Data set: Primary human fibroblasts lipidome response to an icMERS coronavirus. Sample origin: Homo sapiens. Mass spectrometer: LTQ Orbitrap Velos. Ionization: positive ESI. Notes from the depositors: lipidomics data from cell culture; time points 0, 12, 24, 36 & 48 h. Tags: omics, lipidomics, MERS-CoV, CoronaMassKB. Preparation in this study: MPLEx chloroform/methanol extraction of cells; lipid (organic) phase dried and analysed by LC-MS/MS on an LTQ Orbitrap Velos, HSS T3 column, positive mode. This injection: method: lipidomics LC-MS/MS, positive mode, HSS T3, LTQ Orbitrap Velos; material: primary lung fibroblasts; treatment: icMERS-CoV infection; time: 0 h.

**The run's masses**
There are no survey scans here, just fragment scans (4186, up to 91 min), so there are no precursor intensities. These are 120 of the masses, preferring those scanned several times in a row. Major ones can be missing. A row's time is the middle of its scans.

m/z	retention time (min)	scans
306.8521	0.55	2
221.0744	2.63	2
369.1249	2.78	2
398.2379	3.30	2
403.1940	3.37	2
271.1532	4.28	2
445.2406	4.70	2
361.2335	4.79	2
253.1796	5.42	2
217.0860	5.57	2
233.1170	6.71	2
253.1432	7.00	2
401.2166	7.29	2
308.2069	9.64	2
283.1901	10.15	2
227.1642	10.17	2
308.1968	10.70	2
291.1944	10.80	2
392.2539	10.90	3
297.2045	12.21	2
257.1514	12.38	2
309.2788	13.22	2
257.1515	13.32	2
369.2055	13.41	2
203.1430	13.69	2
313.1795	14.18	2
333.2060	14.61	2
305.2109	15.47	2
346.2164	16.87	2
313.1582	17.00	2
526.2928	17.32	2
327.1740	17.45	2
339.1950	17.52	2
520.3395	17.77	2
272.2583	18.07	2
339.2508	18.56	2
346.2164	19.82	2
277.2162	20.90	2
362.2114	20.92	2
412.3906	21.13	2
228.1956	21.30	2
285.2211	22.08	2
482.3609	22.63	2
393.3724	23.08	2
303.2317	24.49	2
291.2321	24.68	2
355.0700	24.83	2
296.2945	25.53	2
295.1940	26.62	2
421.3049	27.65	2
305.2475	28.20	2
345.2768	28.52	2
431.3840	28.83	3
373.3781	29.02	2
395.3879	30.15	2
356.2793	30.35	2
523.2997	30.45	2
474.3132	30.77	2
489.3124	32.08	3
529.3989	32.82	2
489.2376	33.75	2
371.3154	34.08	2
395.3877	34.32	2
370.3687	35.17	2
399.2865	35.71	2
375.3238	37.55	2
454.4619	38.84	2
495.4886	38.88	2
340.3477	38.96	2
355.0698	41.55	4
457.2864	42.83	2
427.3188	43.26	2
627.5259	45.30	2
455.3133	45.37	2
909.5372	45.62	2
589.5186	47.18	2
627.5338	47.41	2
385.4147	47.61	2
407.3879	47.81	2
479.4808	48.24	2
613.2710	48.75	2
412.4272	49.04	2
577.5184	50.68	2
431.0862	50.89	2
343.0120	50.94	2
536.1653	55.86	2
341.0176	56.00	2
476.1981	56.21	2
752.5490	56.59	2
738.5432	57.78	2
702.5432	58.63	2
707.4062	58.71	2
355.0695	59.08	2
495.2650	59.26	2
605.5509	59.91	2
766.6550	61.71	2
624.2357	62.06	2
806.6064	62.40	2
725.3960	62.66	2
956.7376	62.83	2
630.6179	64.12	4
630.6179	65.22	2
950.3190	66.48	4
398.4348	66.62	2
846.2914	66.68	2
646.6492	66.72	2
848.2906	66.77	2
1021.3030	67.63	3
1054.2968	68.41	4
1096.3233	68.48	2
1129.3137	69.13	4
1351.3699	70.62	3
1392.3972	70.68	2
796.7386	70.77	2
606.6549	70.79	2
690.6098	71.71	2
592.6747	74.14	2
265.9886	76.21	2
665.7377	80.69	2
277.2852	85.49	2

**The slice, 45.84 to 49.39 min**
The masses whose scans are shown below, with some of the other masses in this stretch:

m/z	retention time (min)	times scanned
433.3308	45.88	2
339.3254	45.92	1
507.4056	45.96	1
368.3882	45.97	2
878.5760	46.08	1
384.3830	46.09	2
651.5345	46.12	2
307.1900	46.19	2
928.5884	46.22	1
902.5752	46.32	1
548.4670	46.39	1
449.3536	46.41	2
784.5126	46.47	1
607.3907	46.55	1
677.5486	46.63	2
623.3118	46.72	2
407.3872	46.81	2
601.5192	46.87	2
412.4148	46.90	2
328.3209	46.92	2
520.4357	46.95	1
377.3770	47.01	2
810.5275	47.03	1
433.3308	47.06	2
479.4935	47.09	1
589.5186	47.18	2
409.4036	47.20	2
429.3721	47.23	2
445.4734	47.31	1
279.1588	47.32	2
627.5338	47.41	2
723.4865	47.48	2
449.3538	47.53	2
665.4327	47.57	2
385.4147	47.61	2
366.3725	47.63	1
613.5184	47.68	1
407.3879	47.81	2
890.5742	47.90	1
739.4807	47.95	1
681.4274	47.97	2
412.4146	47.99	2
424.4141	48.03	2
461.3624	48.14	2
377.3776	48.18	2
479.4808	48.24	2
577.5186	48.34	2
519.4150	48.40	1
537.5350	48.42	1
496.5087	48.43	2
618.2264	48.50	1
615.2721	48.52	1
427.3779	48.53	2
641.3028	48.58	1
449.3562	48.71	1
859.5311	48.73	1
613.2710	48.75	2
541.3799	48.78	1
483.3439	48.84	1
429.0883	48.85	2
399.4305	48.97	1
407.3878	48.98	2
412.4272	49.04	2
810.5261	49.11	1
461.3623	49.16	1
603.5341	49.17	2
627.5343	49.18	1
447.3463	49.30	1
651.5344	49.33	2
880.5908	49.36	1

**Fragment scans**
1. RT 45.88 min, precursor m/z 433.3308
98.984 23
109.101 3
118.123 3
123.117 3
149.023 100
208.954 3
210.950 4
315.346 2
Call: Ion formula probably C27H45O4+. Estimated probability 0.58.
Peak formulas, by exact mass: m/z 149.023 C8H5O3+
Possible structures for C27H44O4 [M+H]+ (probability): 0.16 2-O-decyl 1-O-nonyl benzene-1,2-dicarboxylate, CCCCCCCCCCOC(=O)c1ccccc1C(=O)OCCCCCCCCC | 0.84 other

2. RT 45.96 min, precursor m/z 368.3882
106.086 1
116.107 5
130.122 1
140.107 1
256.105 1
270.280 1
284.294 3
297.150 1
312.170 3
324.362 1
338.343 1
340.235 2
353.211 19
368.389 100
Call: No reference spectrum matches. No confident formula. By mass alone: 116.107 C6H14NO+, 106.086 C4H12NO2+.

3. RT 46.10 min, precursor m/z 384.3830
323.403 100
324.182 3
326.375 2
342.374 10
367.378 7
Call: Composition C24H50NO2+; not identified further. Much of the strong signal is not assigned to this ion.

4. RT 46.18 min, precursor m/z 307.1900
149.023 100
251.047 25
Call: Ion C18H27O4+, likely [M+H]+ of C18H26O4; structure open. A better scan would help confirm this. Estimated probability 0.73.
Peak formulas, by exact mass: m/z 149.023 C8H5O3+
Possible structures for C18H26O4 [M+H]+ (probability): 0.29 Dipentyl phthalate, CCCCCOC(=O)c1ccccc1C(=O)OCCCCC | 0.03 Monoisodecyl phthalate, CC(C)CCCCCCCOC(=O)c1ccccc1C(=O)O | 0.03 2-{[(6-ethyloctyl)oxy]carbonyl}benzoic acid, CCC(CC)CCCCCOC(=O)c1ccccc1C(=O)O | 0.65 other

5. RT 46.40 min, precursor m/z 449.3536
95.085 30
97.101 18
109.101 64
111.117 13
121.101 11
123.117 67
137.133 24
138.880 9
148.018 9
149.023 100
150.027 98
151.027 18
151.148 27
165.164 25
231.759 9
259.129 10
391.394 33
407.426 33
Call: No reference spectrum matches. No confident formula. By mass alone: 165.164 C12H21+, 151.148 C11H19+, 137.133 C10H17+, 123.117 C9H15+, 121.101 C9H13+, 111.117 C8H15+, 109.101 C8H13+, 97.101 C7H13+, 95.085 C7H11+.

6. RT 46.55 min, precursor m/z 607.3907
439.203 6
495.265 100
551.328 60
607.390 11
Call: Ion C38H56O4P+, likely [M+H]+ of C38H55O4P; structure open. Estimated probability 0.85.
Peak formulas, by exact mass: m/z 439.203 C26H32O4P+ | m/z 495.265 C30H40O4P+ | m/z 551.328 C34H48O4P+ (loss of C4H8) | m/z 607.390 C38H56O4P+ precursor
Possible structures for C38H55O4P [M+H]+ (probability): 0.16 CC(C)(C)c1ccc(OP(=O)(Oc2ccc(C(C)(C)C)cc2C(C)(C)C)Oc2ccc(C(C)(C)C)cc2C(C)(C)C)cc1 (in silico) | 0.04 (2-tert-butylphenyl) bis(2,4-ditert-butylphenyl) phosphate, CC(C)(C)c1ccc(OP(=O)(Oc2ccccc2C(C)(C)C)Oc2ccc(C(C)(C)C)cc2C(C)(C)C)c(C(C)(C)C)c1 | 0.80 other

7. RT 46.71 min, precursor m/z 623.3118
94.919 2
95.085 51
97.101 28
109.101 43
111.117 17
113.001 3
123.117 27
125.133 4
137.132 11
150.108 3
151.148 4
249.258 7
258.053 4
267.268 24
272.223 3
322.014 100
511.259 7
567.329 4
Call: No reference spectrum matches. No confident formula. By mass alone: 137.132 C10H17+, 123.117 C9H15+, 111.117 C8H15+, 109.101 C8H13+, 97.101 C7H13+, 95.085 C7H11+.

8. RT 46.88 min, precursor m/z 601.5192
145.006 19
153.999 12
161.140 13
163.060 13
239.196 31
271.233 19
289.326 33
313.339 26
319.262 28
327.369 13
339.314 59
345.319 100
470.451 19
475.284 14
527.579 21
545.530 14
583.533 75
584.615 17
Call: Composition C39H69O4+; not identified further. A better scan would help confirm this. Much of the strong signal is not assigned to this ion.

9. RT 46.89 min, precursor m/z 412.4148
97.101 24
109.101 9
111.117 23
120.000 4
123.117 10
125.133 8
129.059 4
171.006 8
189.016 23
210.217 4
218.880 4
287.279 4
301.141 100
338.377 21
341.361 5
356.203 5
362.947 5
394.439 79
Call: Ion formula probably C26H54NO2+. A better scan would help confirm this.

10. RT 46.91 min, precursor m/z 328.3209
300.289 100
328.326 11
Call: Ion C20H42NO2+, likely [M+H]+ of C20H41NO2; structure open. Estimated probability 0.78. Class: Carboxylic acids and derivatives.
Peak formulas, by exact mass: m/z 300.289 C18H38NO2+ (loss of C2H4)

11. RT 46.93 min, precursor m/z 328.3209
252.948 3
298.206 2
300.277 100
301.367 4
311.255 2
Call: Composition C20H42NO2+; not identified further. Much of the strong signal is not assigned to this ion.

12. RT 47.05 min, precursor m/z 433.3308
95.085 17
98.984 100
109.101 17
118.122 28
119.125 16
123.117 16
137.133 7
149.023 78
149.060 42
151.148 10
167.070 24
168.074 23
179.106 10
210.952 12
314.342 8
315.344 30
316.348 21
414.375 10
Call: Ion formula probably C27H45O4+.

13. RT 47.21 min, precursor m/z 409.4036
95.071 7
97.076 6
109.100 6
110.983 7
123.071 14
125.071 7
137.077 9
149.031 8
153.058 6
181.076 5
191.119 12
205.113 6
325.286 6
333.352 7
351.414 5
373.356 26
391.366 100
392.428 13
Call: Composition C27H53O2+; not identified further. A better scan would help confirm this. Much of the strong signal is not assigned to this ion.

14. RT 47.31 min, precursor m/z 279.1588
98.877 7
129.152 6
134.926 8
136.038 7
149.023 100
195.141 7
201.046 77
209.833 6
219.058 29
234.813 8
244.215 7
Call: Composition C16H23O4+; not identified further. A better scan would help confirm this.

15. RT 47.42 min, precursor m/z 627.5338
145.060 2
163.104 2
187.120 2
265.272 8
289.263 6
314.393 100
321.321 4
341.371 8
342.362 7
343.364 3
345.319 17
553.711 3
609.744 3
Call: Ion formula probably C41H71O4+. A better scan would help confirm this. Much of the strong signal is not assigned to this ion.

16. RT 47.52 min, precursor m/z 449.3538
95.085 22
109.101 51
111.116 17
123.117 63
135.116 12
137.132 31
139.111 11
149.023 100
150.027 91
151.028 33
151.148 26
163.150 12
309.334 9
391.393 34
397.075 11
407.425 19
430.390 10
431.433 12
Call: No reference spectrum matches. No confident formula. By mass alone: 151.148 C11H19+, 137.132 C10H17+, 123.117 C9H15+, 111.116 C8H15+, 109.101 C8H13+, 95.085 C7H11+.

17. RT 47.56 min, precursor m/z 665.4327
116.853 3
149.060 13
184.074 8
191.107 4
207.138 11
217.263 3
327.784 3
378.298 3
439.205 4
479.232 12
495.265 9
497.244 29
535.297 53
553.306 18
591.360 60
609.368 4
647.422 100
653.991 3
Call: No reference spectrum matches. Ranked ion formulas (unconfirmed): C31H61N4O11+, score 0.14; C43H57N2O4+, score 0.11. Precursor loses H2O to 647.422.

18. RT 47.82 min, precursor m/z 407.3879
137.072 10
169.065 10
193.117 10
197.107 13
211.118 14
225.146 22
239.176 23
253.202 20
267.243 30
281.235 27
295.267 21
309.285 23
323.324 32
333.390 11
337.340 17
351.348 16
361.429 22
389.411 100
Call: Composition C27H51O2+; not identified further. A better scan would help confirm this. Much of the strong signal is not assigned to this ion.

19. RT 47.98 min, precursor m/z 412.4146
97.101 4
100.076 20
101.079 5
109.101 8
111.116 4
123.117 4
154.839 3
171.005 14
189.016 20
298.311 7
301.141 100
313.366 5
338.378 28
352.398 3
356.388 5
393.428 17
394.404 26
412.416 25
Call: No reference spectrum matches. No confident formula. Precursor loses H2O to 394.404. By mass alone: 109.101 C8H13+, 100.076 C5H10NO+.

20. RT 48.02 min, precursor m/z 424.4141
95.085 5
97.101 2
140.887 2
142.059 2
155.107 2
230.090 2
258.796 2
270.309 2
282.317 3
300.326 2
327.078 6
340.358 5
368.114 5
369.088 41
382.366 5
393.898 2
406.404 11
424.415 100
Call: Ion formula probably C27H54NO2+.

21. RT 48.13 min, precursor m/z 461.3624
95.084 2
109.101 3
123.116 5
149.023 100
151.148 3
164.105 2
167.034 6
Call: Ion C29H49O4+, likely [M+H]+ of C29H48O4; structure open. Estimated probability 0.95. Class: Benzene and substituted derivatives.
Peak formulas, by exact mass: m/z 123.116 C9H15+ | m/z 149.023 C8H5O3+ | m/z 167.034 C8H7O4+
Possible structures for C29H48O4 [M+H]+ (probability): 0.25 1-O-decyl 2-O-undecyl benzene-1,2-dicarboxylate, CCCCCCCCCCCOC(=O)c1ccccc1C(=O)OCCCCCCCCCC | 0.04 CCCCCCCCCCCCCCOC(=O)c1ccccc1C(=O)OC(C(C)C)C(C)C | 0.03 2-O-heptan-2-yl 1-O-tetradecyl benzene-1,2-dicarboxylate, CCCCCCCCCCCCCCOC(=O)c1ccccc1C(=O)OC(C)CCCCC | 0.03 1-O-decyl 2-O-(9-methyldecyl) benzene-1,2-dicarboxylate, CCCCCCCCCCOC(=O)c1ccccc1C(=O)OCCCCCCCCC(C)C | 0.65 other

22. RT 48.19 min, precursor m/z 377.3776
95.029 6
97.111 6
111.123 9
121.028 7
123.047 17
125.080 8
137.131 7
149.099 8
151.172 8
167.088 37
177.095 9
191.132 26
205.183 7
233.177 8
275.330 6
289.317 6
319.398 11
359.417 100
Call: Ion formula probably C26H49O+. A better scan would help confirm this. Much of the strong signal is not assigned to this ion.

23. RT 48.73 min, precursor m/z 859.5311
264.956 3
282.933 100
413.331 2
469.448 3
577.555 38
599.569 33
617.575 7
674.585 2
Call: Ion formula probably C43H81NaO13P+. A better scan would help confirm this. Much of the strong signal is not assigned to this ion.

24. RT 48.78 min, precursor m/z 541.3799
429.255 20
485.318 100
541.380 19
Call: Ion formula probably C34H54O3P+. Estimated probability 0.52.
Peak formulas, by exact mass: m/z 429.255 C26H38O3P+ | m/z 485.318 C30H46O3P+ (loss of C4H8) | m/z 541.380 C34H54O3P+ precursor

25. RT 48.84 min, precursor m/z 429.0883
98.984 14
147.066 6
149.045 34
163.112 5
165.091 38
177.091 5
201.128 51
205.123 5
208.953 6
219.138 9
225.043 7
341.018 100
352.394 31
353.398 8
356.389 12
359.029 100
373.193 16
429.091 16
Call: Likely siloxane background ion. Estimated probability 0.95.

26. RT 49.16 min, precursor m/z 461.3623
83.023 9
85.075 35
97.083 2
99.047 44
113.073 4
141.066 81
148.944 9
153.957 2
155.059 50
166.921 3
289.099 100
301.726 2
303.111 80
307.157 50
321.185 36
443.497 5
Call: Composition C29H49O4+; not identified further. A better scan would help confirm this. Much of the strong signal is not assigned to this ion.

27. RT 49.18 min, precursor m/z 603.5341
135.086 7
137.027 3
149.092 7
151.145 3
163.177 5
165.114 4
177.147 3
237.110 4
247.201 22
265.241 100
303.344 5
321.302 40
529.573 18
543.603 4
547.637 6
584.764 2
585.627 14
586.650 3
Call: Ion formula probably C39H71O4+. Much of the strong signal is not assigned to this ion.

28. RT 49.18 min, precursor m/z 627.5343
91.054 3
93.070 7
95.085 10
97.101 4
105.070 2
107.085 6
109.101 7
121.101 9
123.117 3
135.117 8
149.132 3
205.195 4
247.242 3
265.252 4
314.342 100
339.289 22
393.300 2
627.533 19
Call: Ion formula probably C41H71O4+. Much of the strong signal is not assigned to this ion.

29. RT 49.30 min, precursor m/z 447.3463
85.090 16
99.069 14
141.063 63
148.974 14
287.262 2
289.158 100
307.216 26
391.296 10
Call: Ion formula probably C28H47O4+. A better scan would help confirm this. Much of the strong signal is not assigned to this ion.

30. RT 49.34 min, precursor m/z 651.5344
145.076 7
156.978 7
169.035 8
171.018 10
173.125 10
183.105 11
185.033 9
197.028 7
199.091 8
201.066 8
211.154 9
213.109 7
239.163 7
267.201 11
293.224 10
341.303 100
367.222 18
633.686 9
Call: Composition C43H71O4+; not identified further. A better scan would help confirm this.

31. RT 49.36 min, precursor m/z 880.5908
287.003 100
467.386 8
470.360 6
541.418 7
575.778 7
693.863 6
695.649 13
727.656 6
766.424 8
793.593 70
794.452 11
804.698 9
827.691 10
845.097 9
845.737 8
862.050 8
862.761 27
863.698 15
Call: A weak lead: PI 36:2, C45H83O13P, [M+NH4]+. Estimated probability 0.58.
Peak formulas, by exact mass: m/z 470.360 C23H53NO6P+ | m/z 793.593 C43H86O10P+ (loss of C2HNO3)

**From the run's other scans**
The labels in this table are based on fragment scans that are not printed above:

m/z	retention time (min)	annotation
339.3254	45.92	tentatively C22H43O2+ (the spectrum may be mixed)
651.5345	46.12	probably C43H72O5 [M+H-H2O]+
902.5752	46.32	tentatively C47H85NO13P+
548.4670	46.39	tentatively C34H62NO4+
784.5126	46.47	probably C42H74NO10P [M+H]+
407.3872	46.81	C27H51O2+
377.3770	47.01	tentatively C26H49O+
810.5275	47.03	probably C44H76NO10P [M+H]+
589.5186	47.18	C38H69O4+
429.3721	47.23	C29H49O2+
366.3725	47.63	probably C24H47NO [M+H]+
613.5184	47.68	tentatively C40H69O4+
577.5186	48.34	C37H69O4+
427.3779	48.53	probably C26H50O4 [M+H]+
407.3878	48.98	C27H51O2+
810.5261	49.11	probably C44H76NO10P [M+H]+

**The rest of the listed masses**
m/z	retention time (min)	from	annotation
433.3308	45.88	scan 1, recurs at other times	tentatively C27H45O4+ (perhaps background, or a peak's tail)
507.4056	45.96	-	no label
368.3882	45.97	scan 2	no label
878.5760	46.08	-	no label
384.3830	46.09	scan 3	probably C24H50NO2+ (the spectrum may be mixed)
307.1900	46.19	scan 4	probably C18H26O4 [M+H]+
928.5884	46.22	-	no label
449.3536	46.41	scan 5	no label
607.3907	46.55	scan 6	probably C38H55O4P [M+H]+
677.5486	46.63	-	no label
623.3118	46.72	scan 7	no label
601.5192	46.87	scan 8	probably C39H69O4+ (the spectrum may be mixed)
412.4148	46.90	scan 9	tentatively C26H54NO2+
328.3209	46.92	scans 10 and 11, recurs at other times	probably C20H41NO2 [M+H]+ (perhaps background, or a peak's tail)
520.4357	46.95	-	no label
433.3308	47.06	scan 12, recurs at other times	tentatively C27H45O4+ (perhaps background, or a peak's tail)
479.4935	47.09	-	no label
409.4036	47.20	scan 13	probably C27H53O2+ (the spectrum may be mixed)
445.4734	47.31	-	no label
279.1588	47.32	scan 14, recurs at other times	probably C16H23O4+ (perhaps background, or a peak's tail)
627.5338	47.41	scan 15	tentatively C41H71O4+ (the spectrum may be mixed)
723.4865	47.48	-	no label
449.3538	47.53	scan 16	no label
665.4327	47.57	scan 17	no label
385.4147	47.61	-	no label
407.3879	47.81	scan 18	probably C27H51O2+ (the spectrum may be mixed)
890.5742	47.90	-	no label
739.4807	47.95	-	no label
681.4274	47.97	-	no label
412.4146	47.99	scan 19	no label
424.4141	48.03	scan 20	tentatively C27H54NO2+
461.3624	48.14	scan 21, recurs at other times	probably C29H48O4 [M+H]+ (perhaps background, or a peak's tail)
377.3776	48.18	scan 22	tentatively C26H49O+ (the spectrum may be mixed)
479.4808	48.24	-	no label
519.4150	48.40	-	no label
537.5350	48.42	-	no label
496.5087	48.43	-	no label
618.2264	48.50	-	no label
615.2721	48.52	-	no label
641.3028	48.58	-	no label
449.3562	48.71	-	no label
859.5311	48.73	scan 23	tentatively C43H81NaO13P+ (the spectrum may be mixed)
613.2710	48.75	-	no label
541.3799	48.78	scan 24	tentatively C34H54O3P+
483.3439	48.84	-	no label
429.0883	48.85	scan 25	probably a siloxane background ion
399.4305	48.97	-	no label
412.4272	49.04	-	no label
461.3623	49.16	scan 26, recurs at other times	probably C29H49O4+ (the spectrum may be mixed) (perhaps background, or a peak's tail)
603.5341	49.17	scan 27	tentatively C39H71O4+ (the spectrum may be mixed)
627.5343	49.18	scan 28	tentatively C41H71O4+ (the spectrum may be mixed)
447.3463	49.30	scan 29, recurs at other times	tentatively C28H47O4+ (the spectrum may be mixed) (perhaps background, or a peak's tail)
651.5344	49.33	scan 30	probably C43H71O4+
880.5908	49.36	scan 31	tentatively PI 36:2, C45H83O13P [M+NH4]+